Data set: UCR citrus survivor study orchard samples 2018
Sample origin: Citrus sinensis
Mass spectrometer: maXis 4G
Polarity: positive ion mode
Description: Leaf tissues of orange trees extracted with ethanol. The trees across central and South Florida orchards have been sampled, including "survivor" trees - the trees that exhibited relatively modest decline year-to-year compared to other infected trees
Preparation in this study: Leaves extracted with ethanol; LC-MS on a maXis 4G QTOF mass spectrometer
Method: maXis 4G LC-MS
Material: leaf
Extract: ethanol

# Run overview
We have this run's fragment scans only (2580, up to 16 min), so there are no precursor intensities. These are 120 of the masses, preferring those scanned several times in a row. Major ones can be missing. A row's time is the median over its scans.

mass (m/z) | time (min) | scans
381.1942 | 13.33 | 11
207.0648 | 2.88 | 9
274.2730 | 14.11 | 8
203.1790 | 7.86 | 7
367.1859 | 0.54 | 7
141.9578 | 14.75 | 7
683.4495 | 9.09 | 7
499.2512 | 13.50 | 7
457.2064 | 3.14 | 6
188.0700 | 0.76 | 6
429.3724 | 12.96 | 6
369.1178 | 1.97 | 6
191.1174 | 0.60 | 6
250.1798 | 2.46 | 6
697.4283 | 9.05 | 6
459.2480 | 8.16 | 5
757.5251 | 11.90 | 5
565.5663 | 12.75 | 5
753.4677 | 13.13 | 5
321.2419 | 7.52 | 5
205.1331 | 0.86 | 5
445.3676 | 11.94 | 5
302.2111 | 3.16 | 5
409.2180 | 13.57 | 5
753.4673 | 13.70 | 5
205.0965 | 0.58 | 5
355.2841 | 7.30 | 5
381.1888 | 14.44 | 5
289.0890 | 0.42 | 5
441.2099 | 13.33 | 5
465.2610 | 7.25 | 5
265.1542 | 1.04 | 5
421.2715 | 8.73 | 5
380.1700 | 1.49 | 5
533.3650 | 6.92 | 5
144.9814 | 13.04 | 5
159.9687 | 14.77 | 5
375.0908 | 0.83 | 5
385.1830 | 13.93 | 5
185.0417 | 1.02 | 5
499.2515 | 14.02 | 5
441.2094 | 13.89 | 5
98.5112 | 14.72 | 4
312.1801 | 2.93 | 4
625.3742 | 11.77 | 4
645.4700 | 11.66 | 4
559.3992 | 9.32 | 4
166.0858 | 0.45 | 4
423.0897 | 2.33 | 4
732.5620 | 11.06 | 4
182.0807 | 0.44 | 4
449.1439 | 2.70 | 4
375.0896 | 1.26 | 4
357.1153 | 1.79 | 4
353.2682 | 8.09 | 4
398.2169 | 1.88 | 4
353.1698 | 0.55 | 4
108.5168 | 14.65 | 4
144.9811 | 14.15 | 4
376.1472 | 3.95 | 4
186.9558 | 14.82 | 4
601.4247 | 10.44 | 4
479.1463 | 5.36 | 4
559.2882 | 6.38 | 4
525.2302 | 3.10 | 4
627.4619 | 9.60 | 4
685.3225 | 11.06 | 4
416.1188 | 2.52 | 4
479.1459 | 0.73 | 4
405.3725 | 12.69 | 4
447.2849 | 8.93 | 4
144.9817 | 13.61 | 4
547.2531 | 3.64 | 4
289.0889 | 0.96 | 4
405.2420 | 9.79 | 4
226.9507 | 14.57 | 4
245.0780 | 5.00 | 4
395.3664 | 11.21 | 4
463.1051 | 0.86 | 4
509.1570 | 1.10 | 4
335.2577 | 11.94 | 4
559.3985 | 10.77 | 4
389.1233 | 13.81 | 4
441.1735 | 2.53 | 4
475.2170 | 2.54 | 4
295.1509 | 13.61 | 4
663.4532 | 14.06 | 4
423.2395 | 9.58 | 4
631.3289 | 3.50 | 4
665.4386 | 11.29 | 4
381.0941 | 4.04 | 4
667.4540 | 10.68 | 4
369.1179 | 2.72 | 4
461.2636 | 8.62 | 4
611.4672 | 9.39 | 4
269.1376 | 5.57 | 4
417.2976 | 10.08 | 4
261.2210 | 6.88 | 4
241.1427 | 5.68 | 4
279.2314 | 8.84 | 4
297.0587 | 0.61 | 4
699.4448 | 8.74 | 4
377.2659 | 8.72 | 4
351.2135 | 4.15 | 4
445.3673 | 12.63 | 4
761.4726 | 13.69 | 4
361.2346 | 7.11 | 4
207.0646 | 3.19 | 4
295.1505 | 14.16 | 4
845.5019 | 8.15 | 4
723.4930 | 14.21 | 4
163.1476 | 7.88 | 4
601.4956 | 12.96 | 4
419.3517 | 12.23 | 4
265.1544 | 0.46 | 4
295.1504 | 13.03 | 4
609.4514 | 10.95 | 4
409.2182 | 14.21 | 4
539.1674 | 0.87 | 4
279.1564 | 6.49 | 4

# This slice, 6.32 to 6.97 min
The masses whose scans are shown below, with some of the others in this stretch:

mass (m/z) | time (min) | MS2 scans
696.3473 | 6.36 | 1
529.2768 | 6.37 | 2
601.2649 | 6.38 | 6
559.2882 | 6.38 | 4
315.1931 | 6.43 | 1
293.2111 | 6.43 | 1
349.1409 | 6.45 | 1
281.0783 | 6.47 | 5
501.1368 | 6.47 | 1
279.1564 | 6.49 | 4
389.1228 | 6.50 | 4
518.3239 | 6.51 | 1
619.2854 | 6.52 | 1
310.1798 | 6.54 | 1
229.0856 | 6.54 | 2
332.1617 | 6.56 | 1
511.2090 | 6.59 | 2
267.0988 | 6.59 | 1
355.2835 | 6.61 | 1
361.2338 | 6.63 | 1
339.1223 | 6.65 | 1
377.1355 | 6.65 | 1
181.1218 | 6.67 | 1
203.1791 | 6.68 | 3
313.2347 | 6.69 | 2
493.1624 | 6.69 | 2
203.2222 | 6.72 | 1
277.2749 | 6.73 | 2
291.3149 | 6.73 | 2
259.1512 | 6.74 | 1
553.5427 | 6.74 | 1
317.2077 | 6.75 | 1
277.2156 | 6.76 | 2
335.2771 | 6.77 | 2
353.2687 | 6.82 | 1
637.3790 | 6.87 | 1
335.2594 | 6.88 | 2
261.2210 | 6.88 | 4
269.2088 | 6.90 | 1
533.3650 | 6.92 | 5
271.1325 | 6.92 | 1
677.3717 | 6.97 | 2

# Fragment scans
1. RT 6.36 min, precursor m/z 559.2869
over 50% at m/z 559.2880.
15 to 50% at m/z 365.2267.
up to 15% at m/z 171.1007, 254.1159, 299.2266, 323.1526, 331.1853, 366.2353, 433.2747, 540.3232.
Ion formula probably C29H44NaO9+. This scan alone may not settle the call.
Assigned peaks:
  331.1853 C18H28NaO4+
  365.2267 C19H34NaO5+ (loss of C10H10O4)
  559.2880 precursor
Possible structures for C29H44O9 [M+Na]+ (probability):
  CCC(C)C(=O)OC1CCC2(CO2)C2(COC(C)=O)C(OC(C)=O)CC(C)C(C)(C3CC4CCOC4O3)C12 0.10
  Ajubractin C, CCC(C)C(=O)OC1CCC2C(C)(C3CC4CCOC4O3)C(C)CC(OC(C)=O)C2(COC(C)=O)C12CO2 0.07
  other 0.83

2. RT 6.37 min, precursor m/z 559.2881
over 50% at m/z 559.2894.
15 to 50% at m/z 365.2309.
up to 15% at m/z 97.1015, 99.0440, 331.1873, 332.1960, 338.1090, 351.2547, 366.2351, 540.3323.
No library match. No formula scored well. Low-mass fragments fit 99.0440 C5H7O2+, 97.1015 C7H13+.

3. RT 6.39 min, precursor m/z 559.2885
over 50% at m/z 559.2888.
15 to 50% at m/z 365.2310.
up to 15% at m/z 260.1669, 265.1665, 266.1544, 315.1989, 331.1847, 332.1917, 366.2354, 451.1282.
Ion formula probably C29H44NaO9+. This scan alone may not settle the call.
Assigned peaks:
  365.2310 C21H33O5+ (loss of C8H11NaO4)
  559.2888 precursor
Possible structures for C29H44O9 [M+Na]+ (probability):
  CCC(C)C(=O)OC1CCC2(CO2)C2(COC(C)=O)C(OC(C)=O)CC(C)C(C)(C3CC4CCOC4O3)C12 0.10
  Ajubractin C, CCC(C)C(=O)OC1CCC2C(C)(C3CC4CCOC4O3)C(C)CC(OC(C)=O)C2(COC(C)=O)C12CO2 0.07
  other 0.83

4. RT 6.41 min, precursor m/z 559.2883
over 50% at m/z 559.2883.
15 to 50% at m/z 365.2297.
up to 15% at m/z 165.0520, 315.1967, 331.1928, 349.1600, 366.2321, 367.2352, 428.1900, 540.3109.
Ion formula probably C29H44NaO9+. This scan alone may not settle the call.
Assigned peaks:
  165.0520 C7H10NaO3+
  349.1600 C17H26NaO6+
  559.2883 precursor
Possible structures for C29H44O9 [M+Na]+ (probability):
  CCC(C)C(=O)OC1CCC2(CO2)C2(COC(C)=O)C(OC(C)=O)CC(C)C(C)(C3CC4CCOC4O3)C12 0.10
  Ajubractin C, CCC(C)C(=O)OC1CCC2C(C)(C3CC4CCOC4O3)C(C)CC(OC(C)=O)C2(COC(C)=O)C12CO2 0.07
  other 0.83

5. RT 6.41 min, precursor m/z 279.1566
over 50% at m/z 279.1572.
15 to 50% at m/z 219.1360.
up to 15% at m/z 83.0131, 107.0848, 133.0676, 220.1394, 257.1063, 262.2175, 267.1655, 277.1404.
Ion formula probably C14H24NaO4+.
Assigned peaks:
  83.0131 C4H3O2+ (loss of C10H21NaO2)
  107.0848 C8H11+ (loss of C6H13NaO4)
  219.1360 C14H19O2+
  279.1572 precursor
Possible structures for C14H24O4 [M+Na]+ (probability):
  [4-(2-acetyloxypropan-2-yl)-1-methylcyclohexyl] acetate, CC(=O)OC1(C)CCC(C(C)(C)OC(C)=O)CC1 0.06
  CCCCCCC(CC1CCC(=O)O1)OC(C)=O (in silico) 0.04
  other 0.90

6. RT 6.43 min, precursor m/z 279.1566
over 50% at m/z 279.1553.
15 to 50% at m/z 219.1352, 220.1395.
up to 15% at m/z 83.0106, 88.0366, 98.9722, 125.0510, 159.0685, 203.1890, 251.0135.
Ion formula probably C14H24NaO4+.

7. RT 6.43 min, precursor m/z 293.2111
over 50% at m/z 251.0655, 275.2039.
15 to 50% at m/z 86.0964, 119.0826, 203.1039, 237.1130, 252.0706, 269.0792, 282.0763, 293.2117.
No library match. No formula scored well. Low-mass fragments fit 86.0964 C5H12N+.

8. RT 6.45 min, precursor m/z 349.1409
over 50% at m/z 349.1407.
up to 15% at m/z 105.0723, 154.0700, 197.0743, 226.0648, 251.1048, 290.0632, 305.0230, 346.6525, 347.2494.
The ion is C20H22NaO4+. This ion alone may not settle the call.

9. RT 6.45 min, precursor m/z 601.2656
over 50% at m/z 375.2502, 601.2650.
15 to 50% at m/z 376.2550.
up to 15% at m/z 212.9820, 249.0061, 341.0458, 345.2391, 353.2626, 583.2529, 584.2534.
Ion formula probably C27H46NaO11S+. This scan alone may not settle the call.
Assigned peaks:
  212.9820 C6H6NaO5S+
  249.0061 C8H9O7S+
  341.0458 C12H14NaO10+
  583.2529 C27H44NaO10S+ (loss of H2O)
  601.2650 precursor

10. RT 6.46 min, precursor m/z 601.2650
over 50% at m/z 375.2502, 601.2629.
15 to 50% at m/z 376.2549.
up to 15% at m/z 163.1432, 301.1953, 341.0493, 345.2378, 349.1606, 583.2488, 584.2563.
Ion formula probably C27H46NaO11S+.
Assigned peaks:
  341.0493 C9H18NaO10S+
  345.2378 C20H34NaO3+
  349.1606 C17H26NaO6+
  601.2629 precursor

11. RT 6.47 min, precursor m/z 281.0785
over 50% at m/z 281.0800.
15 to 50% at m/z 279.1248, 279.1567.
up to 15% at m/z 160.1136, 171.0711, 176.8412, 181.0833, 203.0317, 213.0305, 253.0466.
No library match. No formula scored well. Mass differences fit C2H4 to 253.0466, C6H6 to 203.0317.

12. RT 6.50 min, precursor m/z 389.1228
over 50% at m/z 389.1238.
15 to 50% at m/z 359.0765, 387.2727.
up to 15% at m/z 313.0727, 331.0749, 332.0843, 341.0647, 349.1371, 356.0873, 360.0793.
C20H21O8+; most likely C20H20O8 as [M+H]+. No structure assigned.

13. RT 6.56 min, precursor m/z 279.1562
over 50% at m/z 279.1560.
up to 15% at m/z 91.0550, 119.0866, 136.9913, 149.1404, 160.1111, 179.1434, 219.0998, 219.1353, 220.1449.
Ion formula probably C14H24NaO4+.

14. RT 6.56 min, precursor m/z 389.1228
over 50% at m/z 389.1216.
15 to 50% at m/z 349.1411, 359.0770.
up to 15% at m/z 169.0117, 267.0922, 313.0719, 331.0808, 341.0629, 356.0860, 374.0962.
C20H21O8+; most likely C20H20O8 as [M+H]+. No structure assigned.

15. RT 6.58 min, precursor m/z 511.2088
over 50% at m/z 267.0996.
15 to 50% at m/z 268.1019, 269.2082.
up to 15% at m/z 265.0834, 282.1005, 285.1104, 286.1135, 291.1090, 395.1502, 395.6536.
Ion formula probably C30H32NaO6+.
Assigned peaks:
  267.0996 C17H15O3+
  285.1104 C17H17O4+

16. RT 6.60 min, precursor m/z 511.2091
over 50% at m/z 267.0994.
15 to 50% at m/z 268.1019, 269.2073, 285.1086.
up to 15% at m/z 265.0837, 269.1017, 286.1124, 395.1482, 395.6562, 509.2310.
Ion formula probably C30H32NaO6+.
Assigned peaks:
  267.0994 C17H15O3+
  285.1086 C15H18NaO4+

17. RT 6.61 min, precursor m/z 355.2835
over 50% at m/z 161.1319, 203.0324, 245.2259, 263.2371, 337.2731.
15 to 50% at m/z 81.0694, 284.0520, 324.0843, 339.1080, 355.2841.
The ion is C21H39O4+.
Assigned peaks:
  81.0694 C6H9+
  161.1319 C12H17+
  245.2259 C18H29+
  263.2371 C18H31O+ (loss of C3H8O3)
  337.2731 C21H37O3+ (loss of H2O)
  355.2841 precursor

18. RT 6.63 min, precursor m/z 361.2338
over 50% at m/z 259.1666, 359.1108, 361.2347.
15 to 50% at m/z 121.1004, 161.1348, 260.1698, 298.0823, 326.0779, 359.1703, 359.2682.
Ion formula probably C20H34NaO4+. Much of the strong signal is not assigned to this ion.

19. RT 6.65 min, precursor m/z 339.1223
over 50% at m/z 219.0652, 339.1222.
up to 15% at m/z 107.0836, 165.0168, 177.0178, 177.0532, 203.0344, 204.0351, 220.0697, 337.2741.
The ion is C20H19O5+. This scan alone may not settle the call.
Assigned peaks:
  165.0168 C8H5O4+ (loss of C12H14O)
  177.0178 C9H5O4+ (loss of C11H14O)
  177.0532 C10H9O3+ (loss of C10H10O2)
  219.0652 C12H11O4+ (loss of C8H8O)
  339.1222 precursor

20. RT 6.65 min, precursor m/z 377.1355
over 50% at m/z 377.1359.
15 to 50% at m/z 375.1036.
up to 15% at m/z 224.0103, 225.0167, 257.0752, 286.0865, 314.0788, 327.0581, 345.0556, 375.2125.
Ion formula probably C21H22NaO5+.

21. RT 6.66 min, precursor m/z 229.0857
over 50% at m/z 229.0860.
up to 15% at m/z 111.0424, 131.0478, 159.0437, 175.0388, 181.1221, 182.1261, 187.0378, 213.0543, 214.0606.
C14H13O3+; most likely C14H12O3 as [M+H]+. No structure assigned.
Assigned peaks:
  131.0478 C9H7O+ (loss of C5H6O2)
  159.0437 C10H7O2+ (loss of C4H6O)
  175.0388 C10H7O3+ (loss of C4H6)
  187.0378 C11H7O3+ (loss of C3H6)
  213.0543 C13H9O3+ (loss of CH4)
  214.0606 C13H10O3+•
  229.0860 precursor
Possible structures for C14H12O3 [M+H]+ (probability):
  Seselin, CC1(C)C=Cc2c(ccc3ccc(=O)oc23)O1 0.18
  Xanthyletin, CC1(C)C=Cc2cc3ccc(=O)oc3cc2O1 0.11
  other 0.71

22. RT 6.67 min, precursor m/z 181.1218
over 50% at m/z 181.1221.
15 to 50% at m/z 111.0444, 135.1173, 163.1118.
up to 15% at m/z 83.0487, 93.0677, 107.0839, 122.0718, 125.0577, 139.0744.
The ion is C11H17O2+.
Assigned peaks:
  83.0487 C5H7O+ (loss of C6H10O)
  111.0444 C6H7O2+ (loss of C5H10)
  122.0718 C8H10O+•
  139.0744 C8H11O2+ (loss of C3H6)
  163.1118 C11H15O+ (loss of H2O)
  181.1221 precursor
Possible structures (probability):
  Dihydroactinidiolide, CC1(C)CCCC2(C)OC(=O)C=C12 as [M+H]+ 0.11
  3-hexylidene-4-hydroxy-5-methyloxolan-2-one, CCCCCC=C1C(=O)OC(C)C1O as [M+H-H2O]+ 0.04
  other 0.85

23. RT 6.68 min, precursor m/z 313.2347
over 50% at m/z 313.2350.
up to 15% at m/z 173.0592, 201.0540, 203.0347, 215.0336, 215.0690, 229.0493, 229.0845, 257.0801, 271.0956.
The ion is C16H34NaO4+. This ion alone may not settle the call.

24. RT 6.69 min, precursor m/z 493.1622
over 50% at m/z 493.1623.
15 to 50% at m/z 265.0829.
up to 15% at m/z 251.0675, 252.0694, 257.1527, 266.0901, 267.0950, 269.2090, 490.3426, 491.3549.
C29H26NaO6+; most likely C29H26O6 as [M+Na]+. No structure assigned. This scan alone may not settle the call.
Assigned peaks:
  251.0675 C14H12NaO3+
  257.1527 C17H21O2+
  265.0829 C15H14NaO3+
  266.0901 C15H15NaO3+•
  493.1623 precursor

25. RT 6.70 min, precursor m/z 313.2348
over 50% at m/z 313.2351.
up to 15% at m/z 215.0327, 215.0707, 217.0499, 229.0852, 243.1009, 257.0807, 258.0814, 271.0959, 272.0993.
The ion is C16H34NaO4+. This ion alone may not settle the call.

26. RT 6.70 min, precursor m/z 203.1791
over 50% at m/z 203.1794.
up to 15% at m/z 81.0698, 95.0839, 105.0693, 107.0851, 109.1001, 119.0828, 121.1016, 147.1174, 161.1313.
The ion is C15H23+. This scan alone may not settle the call.

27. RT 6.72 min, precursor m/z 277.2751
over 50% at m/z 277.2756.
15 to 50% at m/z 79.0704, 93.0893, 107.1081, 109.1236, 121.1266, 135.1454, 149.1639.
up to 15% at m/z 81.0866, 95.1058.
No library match. No formula scored well.

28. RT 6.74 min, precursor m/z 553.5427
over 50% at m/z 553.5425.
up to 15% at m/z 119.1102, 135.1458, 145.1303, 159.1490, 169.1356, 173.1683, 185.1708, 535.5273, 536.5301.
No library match. No formula scored well. Low-mass fragments fit 159.1490 C8H19N2O+.

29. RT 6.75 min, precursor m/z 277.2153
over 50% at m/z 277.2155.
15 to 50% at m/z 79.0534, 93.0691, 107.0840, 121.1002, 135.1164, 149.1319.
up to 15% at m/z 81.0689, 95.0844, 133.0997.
The ion is C18H29O2+.
Assigned peaks:
  79.0534 C6H7+ (loss of C12H22O2)
  81.0689 C6H9+ (loss of C12H20O2)
  93.0691 C7H9+ (loss of C11H20O2)
  95.0844 C7H11+ (loss of C11H18O2)
  121.1002 C9H13+ (loss of C9H16O2)
  133.0997 C10H13+ (loss of C8H16O2)
  135.1164 C10H15+ (loss of C8H14O2)
  149.1319 C11H17+ (loss of C7H12O2)
  277.2155 precursor

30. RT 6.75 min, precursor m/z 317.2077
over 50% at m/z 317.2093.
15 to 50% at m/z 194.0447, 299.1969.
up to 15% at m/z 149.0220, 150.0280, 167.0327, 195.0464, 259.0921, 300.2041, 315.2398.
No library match. No formula scored well. Mass differences fit H2O to 299.1969.

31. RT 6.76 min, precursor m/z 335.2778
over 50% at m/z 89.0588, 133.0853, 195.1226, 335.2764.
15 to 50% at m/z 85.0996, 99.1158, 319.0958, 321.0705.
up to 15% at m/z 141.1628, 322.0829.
C18H39O5+; most likely C18H38O5 as [M+H]+. No structure assigned. This scan alone may not settle the call.
Assigned peaks:
  99.1158 C7H15+
  141.1628 C10H21+ (loss of C8H18O5)
  195.1226 C8H19O5+ (loss of C10H20)
  335.2764 precursor
Possible structures for C18H38O5 [M+H]+ (probability):
  2-[2-[2-(2-decoxyethoxy)ethoxy]ethoxy]ethanol, CCCCCCCCCCOCCOCCOCCOCCO 0.27
  2-[2-[2-[2-(3-methylnonoxy)ethoxy]ethoxy]ethoxy]ethanol, CCCCCCC(C)CCOCCOCCOCCOCCO 0.03
  2-[2-[2-[2-(2-methylnonoxy)ethoxy]ethoxy]ethoxy]ethanol, CCCCCCCC(C)COCCOCCOCCOCCO 0.03
  other 0.67

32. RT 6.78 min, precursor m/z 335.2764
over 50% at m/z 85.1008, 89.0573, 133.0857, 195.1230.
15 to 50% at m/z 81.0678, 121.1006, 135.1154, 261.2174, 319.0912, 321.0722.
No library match. No formula scored well. Low-mass fragments fit 135.1154 C10H15+, 133.0857 C6H13O3+, 121.1006 C9H13+, 85.1008 C6H13+.

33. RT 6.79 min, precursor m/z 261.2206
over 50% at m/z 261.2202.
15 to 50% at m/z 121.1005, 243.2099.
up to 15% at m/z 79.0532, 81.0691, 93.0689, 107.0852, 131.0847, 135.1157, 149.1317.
The ion is C18H29O+. Class: Fatty Acyls. May be an in-source fragment.
Assigned peaks:
  79.0532 C6H7+ (loss of C12H22O)
  81.0691 C6H9+ (loss of C12H20O)
  93.0689 C7H9+ (loss of C11H20O)
  107.0852 C8H11+ (loss of C10H18O)
  121.1005 C9H13+ (loss of C9H16O)
  131.0847 C10H11+ (loss of C8H18O)
  135.1157 C10H15+ (loss of C8H14O)
  149.1317 C11H17+ (loss of C7H12O)
  243.2099 C18H27+ (loss of H2O)
  261.2202 precursor

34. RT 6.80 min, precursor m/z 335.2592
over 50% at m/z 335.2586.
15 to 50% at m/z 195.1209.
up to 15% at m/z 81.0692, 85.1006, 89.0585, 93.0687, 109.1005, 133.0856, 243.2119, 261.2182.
Ion formula probably C21H35O3+. This ion alone may not settle the call.
Assigned peaks:
  81.0692 C6H9+
  85.1006 C6H13+
  93.0687 C7H9+
  109.1005 C8H13+
  335.2586 precursor

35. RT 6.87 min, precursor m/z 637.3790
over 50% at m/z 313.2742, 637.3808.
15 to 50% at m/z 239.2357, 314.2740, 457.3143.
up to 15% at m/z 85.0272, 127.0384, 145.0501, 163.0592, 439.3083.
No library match. No formula scored well. Mass differences fit C6H12O6 to 457.3143, C12H20O10 to 313.2742. Low-mass fragments fit 127.0384 C6H7O3+, 85.0272 C4H5O2+.

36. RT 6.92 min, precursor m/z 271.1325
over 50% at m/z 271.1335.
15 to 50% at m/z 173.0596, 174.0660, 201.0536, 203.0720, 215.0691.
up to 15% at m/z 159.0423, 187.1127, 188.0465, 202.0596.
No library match. Formula candidates: C17H19O3+, score 0.93. Assuming C17H19O3+: assigned ions: 215.0691 C13H11O3+, 201.0536 C12H9O3+, 173.0596 C11H9O2+. Mass differences fit C4H8 to 215.0691.

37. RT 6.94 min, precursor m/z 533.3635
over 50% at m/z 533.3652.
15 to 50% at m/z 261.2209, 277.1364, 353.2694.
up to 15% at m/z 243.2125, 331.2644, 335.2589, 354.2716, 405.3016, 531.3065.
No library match. No formula scored well.

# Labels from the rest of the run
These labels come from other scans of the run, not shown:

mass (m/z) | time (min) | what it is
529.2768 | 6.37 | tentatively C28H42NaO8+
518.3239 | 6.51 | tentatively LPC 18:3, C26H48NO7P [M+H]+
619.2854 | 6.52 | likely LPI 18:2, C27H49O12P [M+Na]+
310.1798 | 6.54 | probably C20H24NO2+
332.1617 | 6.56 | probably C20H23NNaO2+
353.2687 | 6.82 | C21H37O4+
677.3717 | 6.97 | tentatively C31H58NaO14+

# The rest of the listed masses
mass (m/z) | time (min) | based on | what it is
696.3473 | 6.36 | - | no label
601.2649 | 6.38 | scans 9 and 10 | tentatively C27H46NaO11S+
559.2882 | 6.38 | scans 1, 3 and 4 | tentatively C29H44NaO9+
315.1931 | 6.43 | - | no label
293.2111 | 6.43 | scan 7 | no label
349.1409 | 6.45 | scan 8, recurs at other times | probably C20H22NaO4+ (perhaps background, or a peak's tail)
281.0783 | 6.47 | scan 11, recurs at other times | no label (perhaps background, or a peak's tail)
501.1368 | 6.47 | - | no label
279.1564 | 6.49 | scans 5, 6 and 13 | tentatively C14H24NaO4+
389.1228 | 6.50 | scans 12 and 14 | probably C20H20O8 [M+H]+
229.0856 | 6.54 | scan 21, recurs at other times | probably C14H12O3 [M+H]+ (perhaps background, or a peak's tail)
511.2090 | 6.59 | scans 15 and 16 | tentatively C30H32NaO6+
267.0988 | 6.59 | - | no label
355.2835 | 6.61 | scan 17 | C21H39O4+
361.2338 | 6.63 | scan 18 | tentatively C20H34NaO4+ (the spectrum may be mixed)
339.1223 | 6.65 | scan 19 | probably C20H19O5+
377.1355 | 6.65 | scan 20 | tentatively C21H22NaO5+
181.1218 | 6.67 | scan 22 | C11H17O2+
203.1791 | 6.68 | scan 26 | probably C15H23+
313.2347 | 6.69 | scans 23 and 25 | probably C16H34NaO4+
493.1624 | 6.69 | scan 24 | probably C29H26O6 [M+Na]+
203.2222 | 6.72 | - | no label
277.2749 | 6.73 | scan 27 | no label
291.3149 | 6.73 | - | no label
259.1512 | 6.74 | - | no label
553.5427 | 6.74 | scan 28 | no label
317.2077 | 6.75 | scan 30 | no label
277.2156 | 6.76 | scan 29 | C18H29O2+
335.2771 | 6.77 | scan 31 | probably C18H38O5 [M+H]+
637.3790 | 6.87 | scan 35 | no label
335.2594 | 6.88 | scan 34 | tentatively C21H35O3+
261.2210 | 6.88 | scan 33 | C18H29O+
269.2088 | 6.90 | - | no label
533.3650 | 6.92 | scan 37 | no label
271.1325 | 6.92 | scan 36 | no label